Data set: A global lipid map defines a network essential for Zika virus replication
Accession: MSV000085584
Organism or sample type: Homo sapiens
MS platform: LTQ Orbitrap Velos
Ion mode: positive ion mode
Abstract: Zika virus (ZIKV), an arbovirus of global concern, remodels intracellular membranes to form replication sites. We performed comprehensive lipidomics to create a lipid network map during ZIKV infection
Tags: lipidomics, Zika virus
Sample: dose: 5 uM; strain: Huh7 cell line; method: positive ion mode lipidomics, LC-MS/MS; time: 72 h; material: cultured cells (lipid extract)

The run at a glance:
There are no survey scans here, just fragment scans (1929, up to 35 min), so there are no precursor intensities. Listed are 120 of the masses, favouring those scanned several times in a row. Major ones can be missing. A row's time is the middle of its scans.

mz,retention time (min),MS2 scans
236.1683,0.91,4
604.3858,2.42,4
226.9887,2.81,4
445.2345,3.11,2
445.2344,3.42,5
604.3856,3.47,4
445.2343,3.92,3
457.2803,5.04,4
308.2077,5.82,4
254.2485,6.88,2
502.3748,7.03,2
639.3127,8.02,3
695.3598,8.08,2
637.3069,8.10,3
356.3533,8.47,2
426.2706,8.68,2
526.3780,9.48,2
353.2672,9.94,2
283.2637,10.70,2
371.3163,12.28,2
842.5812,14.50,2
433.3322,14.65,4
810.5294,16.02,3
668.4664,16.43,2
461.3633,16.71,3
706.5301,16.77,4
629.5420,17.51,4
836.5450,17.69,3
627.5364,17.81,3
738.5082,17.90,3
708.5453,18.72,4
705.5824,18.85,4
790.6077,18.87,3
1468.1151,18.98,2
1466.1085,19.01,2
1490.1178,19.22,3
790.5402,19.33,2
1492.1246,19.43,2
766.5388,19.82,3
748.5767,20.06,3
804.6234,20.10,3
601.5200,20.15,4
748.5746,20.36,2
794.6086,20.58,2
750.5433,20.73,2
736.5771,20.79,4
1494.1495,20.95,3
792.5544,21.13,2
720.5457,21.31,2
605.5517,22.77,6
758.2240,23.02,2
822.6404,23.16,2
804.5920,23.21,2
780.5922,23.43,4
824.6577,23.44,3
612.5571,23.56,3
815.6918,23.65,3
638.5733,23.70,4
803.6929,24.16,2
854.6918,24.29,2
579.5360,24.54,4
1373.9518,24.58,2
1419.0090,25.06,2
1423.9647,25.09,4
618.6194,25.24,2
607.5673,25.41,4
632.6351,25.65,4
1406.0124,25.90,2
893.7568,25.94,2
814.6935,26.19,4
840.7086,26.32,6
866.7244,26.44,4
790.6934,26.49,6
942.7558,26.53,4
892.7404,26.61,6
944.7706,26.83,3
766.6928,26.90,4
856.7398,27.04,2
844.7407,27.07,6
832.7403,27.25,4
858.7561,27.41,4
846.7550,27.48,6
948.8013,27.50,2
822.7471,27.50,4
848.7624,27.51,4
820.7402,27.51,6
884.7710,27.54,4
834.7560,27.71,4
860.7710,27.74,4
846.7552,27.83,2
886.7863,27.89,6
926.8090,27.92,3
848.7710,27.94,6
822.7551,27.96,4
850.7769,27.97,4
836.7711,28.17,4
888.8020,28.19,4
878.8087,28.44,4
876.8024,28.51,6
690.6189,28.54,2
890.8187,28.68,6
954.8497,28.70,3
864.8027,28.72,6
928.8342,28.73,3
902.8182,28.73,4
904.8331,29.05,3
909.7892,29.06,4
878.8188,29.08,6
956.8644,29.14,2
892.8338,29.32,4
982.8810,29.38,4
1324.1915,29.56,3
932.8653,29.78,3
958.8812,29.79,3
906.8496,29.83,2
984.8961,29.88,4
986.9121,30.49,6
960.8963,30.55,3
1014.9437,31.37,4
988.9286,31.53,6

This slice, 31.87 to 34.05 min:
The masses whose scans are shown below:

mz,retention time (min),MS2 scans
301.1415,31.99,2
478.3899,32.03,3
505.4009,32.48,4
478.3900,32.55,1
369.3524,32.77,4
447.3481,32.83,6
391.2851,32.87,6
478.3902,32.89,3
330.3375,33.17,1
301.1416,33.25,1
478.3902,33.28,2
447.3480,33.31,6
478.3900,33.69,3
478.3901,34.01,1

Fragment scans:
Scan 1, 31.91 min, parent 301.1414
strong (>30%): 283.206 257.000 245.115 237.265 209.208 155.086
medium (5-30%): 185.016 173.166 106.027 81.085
Ion formula probably C16H22NaO4+. A better scan would help confirm this.

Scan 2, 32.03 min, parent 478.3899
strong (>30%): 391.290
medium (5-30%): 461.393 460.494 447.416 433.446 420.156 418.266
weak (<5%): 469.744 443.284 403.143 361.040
Ion formula probably C29H52NO4+. A better scan would help confirm this. Much of the strong signal is not assigned to this ion.

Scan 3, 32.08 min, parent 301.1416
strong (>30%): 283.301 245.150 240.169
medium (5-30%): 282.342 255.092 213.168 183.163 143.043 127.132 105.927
Ion formula probably C16H22NaO4+. A better scan would help confirm this.

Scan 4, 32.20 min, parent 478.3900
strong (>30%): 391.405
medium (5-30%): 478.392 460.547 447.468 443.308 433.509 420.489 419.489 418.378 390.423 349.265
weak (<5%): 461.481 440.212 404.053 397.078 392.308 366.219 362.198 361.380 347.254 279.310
Ion formula probably C29H52NO4+. A better scan would help confirm this. Much of the strong signal is not assigned to this ion.

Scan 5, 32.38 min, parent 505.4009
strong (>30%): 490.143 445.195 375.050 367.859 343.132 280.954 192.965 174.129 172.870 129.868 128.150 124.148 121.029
Ion formula probably C30H53N2O4+.

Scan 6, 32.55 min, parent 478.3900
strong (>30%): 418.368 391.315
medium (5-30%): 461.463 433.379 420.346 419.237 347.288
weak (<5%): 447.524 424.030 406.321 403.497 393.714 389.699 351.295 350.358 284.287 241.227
Ion formula probably C29H52NO4+. Much of the strong signal is not assigned to this ion.

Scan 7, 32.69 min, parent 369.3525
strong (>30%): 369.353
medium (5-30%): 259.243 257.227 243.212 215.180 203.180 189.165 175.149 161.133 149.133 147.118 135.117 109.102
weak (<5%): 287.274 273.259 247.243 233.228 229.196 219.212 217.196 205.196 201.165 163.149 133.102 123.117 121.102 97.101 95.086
Composition C27H45+; not identified further. Estimated probability 1.00.

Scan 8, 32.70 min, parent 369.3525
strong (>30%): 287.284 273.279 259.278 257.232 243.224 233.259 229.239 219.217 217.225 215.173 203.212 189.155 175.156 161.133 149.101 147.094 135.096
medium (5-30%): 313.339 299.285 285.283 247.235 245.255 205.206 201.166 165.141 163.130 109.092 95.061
Composition C27H45+; not identified further. A better scan would help confirm this. Much of the strong signal is not assigned to this ion.

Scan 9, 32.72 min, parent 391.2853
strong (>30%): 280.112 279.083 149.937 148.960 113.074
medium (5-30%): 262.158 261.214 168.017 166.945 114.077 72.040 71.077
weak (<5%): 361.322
Ion formula probably C24H39O4+. A better scan would help confirm this. Much of the strong signal is not assigned to this ion.

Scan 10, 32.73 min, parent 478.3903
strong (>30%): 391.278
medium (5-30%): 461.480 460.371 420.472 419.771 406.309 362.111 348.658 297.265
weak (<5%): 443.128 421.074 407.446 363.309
Ion formula probably C29H52NO4+. A better scan would help confirm this. Much of the strong signal is not assigned to this ion.

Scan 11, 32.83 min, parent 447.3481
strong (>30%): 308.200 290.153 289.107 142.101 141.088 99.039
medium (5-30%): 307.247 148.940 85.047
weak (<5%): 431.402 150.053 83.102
Ion formula probably C28H47O4+. Much of the strong signal is not assigned to this ion.

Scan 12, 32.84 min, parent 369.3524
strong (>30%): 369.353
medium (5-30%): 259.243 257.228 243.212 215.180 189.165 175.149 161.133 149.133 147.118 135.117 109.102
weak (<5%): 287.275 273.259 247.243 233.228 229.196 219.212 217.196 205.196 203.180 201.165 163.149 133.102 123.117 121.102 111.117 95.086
Composition C27H45+; not identified further. Estimated probability 1.00.

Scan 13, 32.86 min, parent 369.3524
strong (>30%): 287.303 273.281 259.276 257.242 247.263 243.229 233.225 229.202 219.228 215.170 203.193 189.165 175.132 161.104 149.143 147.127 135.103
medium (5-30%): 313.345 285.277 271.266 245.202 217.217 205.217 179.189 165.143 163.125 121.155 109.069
Composition C27H45+; not identified further. A better scan would help confirm this. Much of the strong signal is not assigned to this ion.

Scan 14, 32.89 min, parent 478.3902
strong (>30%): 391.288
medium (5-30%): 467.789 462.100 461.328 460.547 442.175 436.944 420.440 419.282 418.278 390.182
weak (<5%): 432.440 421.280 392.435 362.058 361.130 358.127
Ion formula probably C29H52NO4+.

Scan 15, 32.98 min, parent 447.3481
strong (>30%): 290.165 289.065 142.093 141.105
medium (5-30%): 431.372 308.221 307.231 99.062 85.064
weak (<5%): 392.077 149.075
Ion formula probably C28H47O4+. Much of the strong signal is not assigned to this ion.

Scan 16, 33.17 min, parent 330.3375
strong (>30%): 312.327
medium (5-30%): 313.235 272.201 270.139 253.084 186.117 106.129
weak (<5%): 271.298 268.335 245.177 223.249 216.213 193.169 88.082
Composition C20H44NO2+; not identified further. Estimated probability 0.96.

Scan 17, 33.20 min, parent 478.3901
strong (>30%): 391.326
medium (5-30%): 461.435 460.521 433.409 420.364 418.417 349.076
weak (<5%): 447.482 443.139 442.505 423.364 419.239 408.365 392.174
Ion formula probably C29H52NO4+. A better scan would help confirm this. Estimated probability 0.72.
Structure candidates for C29H53NO5 [M+H-H2O]+, most likely first: Orlistat, CCCCCCCCCCCC(CC1OC(=O)C1CCCCCC)OC(=O)C(CC(C)C)NC=O, p=0.24; something else, p=0.76

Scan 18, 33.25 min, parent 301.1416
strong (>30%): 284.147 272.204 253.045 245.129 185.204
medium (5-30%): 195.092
Composition C16H22NaO4+; not identified further. A better scan would help confirm this. Much of the strong signal is not assigned to this ion.

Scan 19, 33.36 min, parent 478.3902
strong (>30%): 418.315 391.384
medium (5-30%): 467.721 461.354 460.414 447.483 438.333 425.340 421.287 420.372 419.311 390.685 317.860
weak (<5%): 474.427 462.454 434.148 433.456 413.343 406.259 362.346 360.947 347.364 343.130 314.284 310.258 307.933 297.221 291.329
Peaks explained: 413.343 C28H45O2+, 314.284 C22H36N+. Ion formula probably C29H52NO4+.

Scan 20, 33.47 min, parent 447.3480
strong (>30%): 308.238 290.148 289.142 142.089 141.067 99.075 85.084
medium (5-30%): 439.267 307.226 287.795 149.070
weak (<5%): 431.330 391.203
Ion formula probably C28H47O4+. A better scan would help confirm this. Much of the strong signal is not assigned to this ion.

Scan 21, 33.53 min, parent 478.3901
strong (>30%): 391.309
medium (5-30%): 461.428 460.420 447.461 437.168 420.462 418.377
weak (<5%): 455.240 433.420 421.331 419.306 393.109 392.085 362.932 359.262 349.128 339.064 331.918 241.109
Ion formula probably C29H52NO4+. Estimated probability 0.54.

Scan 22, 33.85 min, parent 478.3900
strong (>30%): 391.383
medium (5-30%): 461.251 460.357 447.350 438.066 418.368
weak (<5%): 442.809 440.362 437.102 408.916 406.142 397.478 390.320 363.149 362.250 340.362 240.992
Fragment formulas: 447.350 C28H47O4+, 418.368 C27H48NO2+. Ion formula probably C29H52NO4+. Estimated probability 0.84.

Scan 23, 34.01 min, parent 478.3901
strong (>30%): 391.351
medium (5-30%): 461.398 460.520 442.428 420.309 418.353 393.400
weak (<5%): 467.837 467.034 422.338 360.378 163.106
Ion formula probably C29H52NO4+. A better scan would help confirm this. Much of the strong signal is not assigned to this ion.

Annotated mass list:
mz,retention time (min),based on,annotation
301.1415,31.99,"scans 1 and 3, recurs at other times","tentatively C16H22NaO4+ (perhaps background, or a peak's tail)"
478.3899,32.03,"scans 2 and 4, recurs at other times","tentatively C29H52NO4+ (the spectrum may be mixed) (perhaps background, or a peak's tail)"
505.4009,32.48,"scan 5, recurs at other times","tentatively C30H53N2O4+ (perhaps background, or a peak's tail)"
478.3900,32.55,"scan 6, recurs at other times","tentatively C29H52NO4+ (the spectrum may be mixed) (perhaps background, or a peak's tail)"
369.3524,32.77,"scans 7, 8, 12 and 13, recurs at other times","C27H45+ (perhaps background, or a peak's tail)"
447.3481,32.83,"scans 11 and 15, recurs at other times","tentatively C28H47O4+ (the spectrum may be mixed) (perhaps background, or a peak's tail)"
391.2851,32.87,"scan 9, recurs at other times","tentatively C24H39O4+ (the spectrum may be mixed) (perhaps background, or a peak's tail)"
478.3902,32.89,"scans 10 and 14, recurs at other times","tentatively C29H52NO4+ (the spectrum may be mixed) (perhaps background, or a peak's tail)"
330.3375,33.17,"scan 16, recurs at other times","C20H44NO2+ (perhaps background, or a peak's tail)"
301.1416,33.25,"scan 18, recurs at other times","probably C16H22NaO4+ (the spectrum may be mixed) (perhaps background, or a peak's tail)"
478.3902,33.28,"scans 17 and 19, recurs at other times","tentatively C29H52NO4+ (perhaps background, or a peak's tail)"
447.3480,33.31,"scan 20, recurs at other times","tentatively C28H47O4+ (the spectrum may be mixed) (perhaps background, or a peak's tail)"
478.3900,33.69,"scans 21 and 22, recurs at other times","tentatively C29H52NO4+ (perhaps background, or a peak's tail)"
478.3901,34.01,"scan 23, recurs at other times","tentatively C29H52NO4+ (the spectrum may be mixed) (perhaps background, or a peak's tail)"